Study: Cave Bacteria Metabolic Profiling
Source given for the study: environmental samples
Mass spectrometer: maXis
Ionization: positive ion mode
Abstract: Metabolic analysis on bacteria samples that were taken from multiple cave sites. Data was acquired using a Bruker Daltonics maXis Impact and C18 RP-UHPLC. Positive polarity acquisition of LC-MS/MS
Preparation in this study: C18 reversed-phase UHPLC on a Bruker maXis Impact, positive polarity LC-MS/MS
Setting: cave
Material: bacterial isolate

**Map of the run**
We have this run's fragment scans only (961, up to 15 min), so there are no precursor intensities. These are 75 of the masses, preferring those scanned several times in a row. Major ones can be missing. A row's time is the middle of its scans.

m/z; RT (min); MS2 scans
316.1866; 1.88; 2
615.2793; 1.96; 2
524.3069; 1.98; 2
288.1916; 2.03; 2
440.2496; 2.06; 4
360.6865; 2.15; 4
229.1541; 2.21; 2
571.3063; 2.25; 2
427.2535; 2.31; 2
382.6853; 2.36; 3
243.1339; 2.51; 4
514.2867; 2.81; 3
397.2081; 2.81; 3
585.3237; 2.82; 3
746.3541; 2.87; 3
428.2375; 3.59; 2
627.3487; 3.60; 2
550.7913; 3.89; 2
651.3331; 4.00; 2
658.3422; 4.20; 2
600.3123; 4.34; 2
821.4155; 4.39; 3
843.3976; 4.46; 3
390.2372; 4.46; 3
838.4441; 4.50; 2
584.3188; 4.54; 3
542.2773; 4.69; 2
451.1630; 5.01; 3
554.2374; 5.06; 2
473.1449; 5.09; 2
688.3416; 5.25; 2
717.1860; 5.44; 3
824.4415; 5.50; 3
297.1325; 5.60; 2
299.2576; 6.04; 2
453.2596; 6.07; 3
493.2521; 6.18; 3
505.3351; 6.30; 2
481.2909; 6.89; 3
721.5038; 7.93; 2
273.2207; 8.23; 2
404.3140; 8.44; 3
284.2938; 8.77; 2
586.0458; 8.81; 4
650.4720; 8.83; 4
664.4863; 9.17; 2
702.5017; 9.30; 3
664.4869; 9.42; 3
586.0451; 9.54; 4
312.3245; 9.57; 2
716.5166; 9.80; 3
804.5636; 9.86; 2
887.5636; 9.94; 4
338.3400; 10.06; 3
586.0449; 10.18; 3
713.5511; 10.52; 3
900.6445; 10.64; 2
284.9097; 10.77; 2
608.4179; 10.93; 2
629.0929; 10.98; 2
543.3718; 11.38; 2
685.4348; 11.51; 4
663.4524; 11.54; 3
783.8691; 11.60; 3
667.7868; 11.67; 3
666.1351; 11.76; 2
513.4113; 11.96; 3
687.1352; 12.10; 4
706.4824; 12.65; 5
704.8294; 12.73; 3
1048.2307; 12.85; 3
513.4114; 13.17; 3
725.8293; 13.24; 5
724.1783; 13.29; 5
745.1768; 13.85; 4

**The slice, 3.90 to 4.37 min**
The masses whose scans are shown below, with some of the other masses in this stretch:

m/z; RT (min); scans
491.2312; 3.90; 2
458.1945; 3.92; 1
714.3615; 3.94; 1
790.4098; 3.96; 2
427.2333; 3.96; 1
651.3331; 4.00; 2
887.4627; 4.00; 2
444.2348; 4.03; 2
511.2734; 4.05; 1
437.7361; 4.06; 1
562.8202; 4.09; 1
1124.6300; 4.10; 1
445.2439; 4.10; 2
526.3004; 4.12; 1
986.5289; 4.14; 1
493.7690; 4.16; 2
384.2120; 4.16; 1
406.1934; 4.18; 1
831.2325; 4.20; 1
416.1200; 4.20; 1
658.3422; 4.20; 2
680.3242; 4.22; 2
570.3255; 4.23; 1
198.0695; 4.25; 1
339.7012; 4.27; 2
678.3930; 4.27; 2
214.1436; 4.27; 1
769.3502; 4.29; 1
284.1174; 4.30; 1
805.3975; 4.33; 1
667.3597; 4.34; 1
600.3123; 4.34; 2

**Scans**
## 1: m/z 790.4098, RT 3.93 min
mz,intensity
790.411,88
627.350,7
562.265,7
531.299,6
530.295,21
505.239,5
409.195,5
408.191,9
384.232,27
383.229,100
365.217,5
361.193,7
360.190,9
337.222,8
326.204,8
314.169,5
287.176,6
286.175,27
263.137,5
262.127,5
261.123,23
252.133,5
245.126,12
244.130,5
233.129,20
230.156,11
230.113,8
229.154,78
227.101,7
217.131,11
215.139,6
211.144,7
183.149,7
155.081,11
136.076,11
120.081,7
Tentatively CCC(C)C(NC(=O)C1CCCN1C(=O)CNC(=O)C1CCCN1C(=O)C(Cc1ccccc1)NC(=O)C1CCCN1C(=O)C(N)Cc1ccc(O)cc1)C(=O)O or a related isomer (C41H55N7O9, [M+H]+). Estimated probability 0.61.
Annotated peaks: 790.411: C41H56N7O9+ precursor; 261.123: C14H17N2O3+; 252.133: C12H18N3O3+; 233.129: C13H17N2O2+; 229.154: C11H21N2O3+; 215.139: C10H19N2O3+; 211.144: C11H19N2O2+; 183.149: C10H19N2O+; 155.081: C7H11N2O2+; 136.076: C8H10NO+; 120.081: C8H10N+

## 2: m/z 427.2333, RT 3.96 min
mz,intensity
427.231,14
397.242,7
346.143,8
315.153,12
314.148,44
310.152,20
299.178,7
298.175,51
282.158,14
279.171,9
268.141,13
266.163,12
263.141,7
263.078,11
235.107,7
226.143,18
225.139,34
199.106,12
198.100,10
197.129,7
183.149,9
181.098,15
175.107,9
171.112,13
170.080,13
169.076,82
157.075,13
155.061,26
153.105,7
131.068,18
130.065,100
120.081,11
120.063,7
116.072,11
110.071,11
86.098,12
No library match. Ranked ion formulas (unconfirmed): C23H31N4O4+ 0.22. Low-mass fragments fit 116.072 C5H10NO2+, 86.098 C5H12N+.

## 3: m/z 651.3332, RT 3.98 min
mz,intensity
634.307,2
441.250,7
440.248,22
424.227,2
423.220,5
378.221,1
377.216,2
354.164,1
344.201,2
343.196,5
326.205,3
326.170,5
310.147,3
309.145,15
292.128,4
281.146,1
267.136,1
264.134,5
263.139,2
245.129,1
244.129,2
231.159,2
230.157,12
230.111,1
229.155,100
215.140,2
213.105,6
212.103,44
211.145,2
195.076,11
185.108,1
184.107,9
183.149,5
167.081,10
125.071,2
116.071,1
C30H47N6O10+; most likely C30H46N6O10 as [M+H]+. No structure assigned. A better scan would help confirm this. Estimated probability 0.86.
Annotated peaks: 264.134: C13H18N3O3+; 229.155: C11H21N2O3+; 212.103: C9H14N3O3+; 195.076: C9H11N2O3+; 183.149: C10H19N2O+; 167.081: C8H11N2O2+

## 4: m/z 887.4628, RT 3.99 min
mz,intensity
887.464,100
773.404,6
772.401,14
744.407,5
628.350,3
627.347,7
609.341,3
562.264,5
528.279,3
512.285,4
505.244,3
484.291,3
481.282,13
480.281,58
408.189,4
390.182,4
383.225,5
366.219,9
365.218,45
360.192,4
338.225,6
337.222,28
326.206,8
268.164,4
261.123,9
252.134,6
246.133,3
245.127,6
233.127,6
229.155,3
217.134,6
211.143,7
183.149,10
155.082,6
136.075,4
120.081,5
C46H63N8O10+; most likely C46H62N8O10 as [M+H]+. No structure assigned. Estimated probability 0.77. Class: Carboxylic acids and derivatives.
Annotated peaks: 887.464: C46H63N8O10+ precursor; 252.134: C12H18N3O3+; 229.155: C11H21N2O3+; 217.134: C13H17N2O+; 183.149: C10H19N2O+; 155.082: C7H11N2O2+; 136.075: C8H10NO+; 120.081: C8H10N+

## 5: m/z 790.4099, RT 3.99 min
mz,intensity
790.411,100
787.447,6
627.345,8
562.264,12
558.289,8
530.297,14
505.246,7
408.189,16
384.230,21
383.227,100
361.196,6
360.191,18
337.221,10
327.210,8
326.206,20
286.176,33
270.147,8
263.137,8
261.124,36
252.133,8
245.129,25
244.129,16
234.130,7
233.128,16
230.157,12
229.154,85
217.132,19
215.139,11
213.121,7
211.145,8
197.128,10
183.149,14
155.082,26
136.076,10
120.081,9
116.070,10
Tentatively CCC(C)C(NC(=O)C1CCCN1C(=O)CNC(=O)C1CCCN1C(=O)C(Cc1ccccc1)NC(=O)C1CCCN1C(=O)C(N)Cc1ccc(O)cc1)C(=O)O or a related isomer (C41H55N7O9, [M+H]+). Estimated probability 0.70.
Annotated peaks: 790.411: C41H56N7O9+ precursor; 261.124: C14H17N2O3+; 252.133: C12H18N3O3+; 245.129: C14H17N2O2+; 233.128: C13H17N2O2+; 229.154: C11H21N2O3+; 215.139: C10H19N2O3+; 211.145: C11H19N2O2+; 197.128: C10H17N2O2+; 183.149: C10H19N2O+; 155.082: C7H11N2O2+; 136.076: C8H10NO+; 120.081: C8H10N+; 116.070: C5H10NO2+

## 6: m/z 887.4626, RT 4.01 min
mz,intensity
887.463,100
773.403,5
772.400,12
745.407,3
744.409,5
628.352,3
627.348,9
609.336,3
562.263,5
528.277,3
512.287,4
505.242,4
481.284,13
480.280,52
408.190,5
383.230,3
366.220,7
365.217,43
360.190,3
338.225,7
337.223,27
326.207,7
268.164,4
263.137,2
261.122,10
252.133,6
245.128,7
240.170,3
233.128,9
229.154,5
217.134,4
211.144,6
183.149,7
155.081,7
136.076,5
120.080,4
C46H63N8O10+; most likely C46H62N8O10 as [M+H]+. No structure assigned. Estimated probability 0.77. Class: Carboxylic acids and derivatives.
Annotated peaks: 887.463: C46H63N8O10+ precursor; 252.133: C12H18N3O3+; 240.170: C12H22N3O2+; 217.134: C13H17N2O+; 211.144: C11H19N2O2+; 183.149: C10H19N2O+; 155.081: C7H11N2O2+; 136.076: C8H10NO+; 120.080: C8H10N+

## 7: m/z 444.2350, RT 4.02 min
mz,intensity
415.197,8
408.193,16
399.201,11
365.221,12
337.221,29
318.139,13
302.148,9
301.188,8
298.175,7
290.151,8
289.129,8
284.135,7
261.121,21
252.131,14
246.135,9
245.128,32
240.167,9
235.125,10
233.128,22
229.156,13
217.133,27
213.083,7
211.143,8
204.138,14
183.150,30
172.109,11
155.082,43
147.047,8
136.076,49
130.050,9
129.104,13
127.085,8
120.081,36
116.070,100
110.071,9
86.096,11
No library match. No confident formula. Low-mass fragments fit 129.104 C6H13N2O+, 116.070 C5H10NO2+, 86.096 C5H12N+.

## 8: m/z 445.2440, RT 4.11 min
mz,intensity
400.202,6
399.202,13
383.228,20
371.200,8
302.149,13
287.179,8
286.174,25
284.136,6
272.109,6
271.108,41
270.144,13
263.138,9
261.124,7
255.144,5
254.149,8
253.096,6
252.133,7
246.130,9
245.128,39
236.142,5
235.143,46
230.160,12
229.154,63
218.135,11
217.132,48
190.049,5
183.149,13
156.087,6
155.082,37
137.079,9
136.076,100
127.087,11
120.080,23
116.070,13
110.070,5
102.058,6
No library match. Ranked ion formulas (unconfirmed): C23H33N4O5+ 0.09. Precursor loses C2H6O to 399.202. Low-mass fragments fit 116.070 C5H10NO2+.

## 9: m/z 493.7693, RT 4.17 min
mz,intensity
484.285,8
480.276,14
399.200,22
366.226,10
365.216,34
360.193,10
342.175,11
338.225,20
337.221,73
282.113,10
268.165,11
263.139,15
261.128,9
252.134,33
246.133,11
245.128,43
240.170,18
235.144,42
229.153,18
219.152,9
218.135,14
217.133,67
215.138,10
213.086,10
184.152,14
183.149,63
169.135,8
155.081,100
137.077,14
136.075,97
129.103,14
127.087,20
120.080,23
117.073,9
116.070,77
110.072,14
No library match. No confident formula. Low-mass fragments fit 116.070 C5H10NO2+.

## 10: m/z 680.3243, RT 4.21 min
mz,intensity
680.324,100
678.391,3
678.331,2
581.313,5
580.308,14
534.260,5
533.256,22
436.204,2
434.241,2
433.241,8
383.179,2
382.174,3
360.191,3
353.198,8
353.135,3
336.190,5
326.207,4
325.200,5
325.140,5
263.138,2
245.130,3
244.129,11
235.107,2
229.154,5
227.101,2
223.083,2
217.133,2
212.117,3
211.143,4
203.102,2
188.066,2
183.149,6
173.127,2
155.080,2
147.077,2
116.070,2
C33H47N5NaO9+; most likely C33H47N5O9 as [M+Na]+. No structure assigned. Another ion of the same compound would help confirm this. Estimated probability 0.73.
Annotated peaks: 680.324: C33H47N5NaO9+ precursor; 173.127: C8H17N2O2+; 116.070: C5H10NO2+

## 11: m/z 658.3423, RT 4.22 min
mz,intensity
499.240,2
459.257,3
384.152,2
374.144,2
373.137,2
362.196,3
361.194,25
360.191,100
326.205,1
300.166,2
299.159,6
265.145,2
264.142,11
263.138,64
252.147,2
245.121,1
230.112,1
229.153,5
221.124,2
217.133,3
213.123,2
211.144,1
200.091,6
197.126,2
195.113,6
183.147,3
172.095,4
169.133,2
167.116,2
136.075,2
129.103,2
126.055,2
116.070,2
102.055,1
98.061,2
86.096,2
Comes out with scan 10, and together they fit one molecule, C33H47N5O9, as [M+Na]+ there and [M+H]+ here. The ion is then C33H48N5O9+.
Annotated peaks: 263.138: C14H19N2O3+; 229.153: C11H21N2O3+; 195.113: C10H15N2O2+

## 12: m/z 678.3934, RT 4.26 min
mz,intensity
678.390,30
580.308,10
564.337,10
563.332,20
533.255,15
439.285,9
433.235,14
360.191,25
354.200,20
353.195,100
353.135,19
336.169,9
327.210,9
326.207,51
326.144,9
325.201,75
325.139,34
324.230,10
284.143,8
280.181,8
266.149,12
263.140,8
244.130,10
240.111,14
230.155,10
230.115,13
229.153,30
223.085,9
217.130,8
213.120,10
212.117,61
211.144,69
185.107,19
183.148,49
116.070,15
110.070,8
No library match. No confident formula. Low-mass fragments fit 116.070 C5H10NO2+.

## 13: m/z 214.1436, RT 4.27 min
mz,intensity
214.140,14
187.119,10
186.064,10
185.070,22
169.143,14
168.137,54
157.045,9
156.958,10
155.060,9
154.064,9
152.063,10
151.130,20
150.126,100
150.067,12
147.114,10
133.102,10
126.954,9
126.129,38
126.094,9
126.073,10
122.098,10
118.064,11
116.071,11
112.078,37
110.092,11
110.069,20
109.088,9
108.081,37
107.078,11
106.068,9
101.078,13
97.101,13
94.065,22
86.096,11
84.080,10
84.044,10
Composition C11H20NO3+; not identified further. Estimated probability 0.91.
Annotated peaks: 168.137: C10H18NO+ (loss of CH2O2); 150.126: C10H16N+ (loss of CH2O2 + H2O); 133.102: C10H13+; 126.129: C8H16N+ (loss of C3H4O3); 122.098: C8H12N+ (loss of C3H8O3); 118.064: C8H8N+; 116.071: C5H10NO2+ (loss of C6H10O); 108.081: C7H10N+; 97.101: C7H13+; 94.065: C6H8N+; 86.096: C5H12N+; 84.080: C5H10N+; 84.044: C4H6NO+

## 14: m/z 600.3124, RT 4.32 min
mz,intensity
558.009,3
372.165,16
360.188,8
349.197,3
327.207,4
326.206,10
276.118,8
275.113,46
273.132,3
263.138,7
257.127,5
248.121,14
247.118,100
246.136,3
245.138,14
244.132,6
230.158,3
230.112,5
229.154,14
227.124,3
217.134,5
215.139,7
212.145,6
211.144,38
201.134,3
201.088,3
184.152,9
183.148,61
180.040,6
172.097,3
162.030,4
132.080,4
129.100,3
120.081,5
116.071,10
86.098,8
Tentative composition C29H42N7O7+. Estimated probability 0.62.
Annotated peaks: 229.154: C11H21N2O3+; 217.134: C13H17N2O+; 215.139: C10H19N2O3+; 211.144: C11H19N2O2+; 180.040: C7H6N3O3+; 132.080: C9H10N+; 120.081: C8H10N+; 116.071: C5H10NO2+; 86.098: C5H12N+

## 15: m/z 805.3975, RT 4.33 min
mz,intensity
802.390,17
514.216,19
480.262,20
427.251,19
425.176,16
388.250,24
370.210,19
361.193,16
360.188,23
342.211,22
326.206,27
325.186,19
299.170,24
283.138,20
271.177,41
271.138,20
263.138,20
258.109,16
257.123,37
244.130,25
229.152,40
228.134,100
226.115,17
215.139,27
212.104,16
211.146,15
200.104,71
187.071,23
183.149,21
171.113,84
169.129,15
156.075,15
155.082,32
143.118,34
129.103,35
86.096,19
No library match. No confident formula. Low-mass fragments fit 86.096 C5H12N+.

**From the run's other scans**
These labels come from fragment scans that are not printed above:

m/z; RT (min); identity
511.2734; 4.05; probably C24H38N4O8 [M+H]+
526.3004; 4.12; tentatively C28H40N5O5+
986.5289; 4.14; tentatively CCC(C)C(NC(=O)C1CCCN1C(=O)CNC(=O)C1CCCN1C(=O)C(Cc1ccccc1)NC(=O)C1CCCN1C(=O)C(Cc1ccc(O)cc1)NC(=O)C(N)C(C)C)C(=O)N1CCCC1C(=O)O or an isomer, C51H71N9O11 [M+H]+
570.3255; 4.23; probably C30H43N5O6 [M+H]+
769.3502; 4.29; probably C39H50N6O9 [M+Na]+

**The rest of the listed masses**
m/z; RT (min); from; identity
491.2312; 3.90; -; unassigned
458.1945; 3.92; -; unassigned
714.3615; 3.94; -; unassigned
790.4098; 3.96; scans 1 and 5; tentatively CCC(C)C(NC(=O)C1CCCN1C(=O)CNC(=O)C1CCCN1C(=O)C(Cc1ccccc1)NC(=O)C1CCCN1C(=O)C(N)Cc1ccc(O)cc1)C(=O)O or an isomer, C41H55N7O9 [M+H]+
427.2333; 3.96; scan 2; unassigned
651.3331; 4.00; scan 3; probably C30H46N6O10 [M+H]+
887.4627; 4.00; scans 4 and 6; probably C46H62N8O10 [M+H]+
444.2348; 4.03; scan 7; unassigned
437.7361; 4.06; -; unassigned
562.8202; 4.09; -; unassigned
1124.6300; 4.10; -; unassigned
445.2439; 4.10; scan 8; unassigned
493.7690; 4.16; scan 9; unassigned
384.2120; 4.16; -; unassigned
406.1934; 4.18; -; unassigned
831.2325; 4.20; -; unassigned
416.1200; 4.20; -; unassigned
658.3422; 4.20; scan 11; probably C33H47N5O9 [M+H]+
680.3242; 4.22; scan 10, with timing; probably [M+Na]+ of the molecule that gives 658.3422 (C33H47N5O9)
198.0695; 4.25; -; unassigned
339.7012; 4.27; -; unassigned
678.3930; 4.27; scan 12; unassigned
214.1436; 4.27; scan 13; C11H20NO3+
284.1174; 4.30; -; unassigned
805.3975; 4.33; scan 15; unassigned
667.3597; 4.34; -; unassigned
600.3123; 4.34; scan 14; tentatively C29H42N7O7+

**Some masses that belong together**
- At 4.20 min, 2 masses probably come from one molecule, C33H47N5O9: 658.3422 [M+H]+ and 680.3242 [M+Na]+.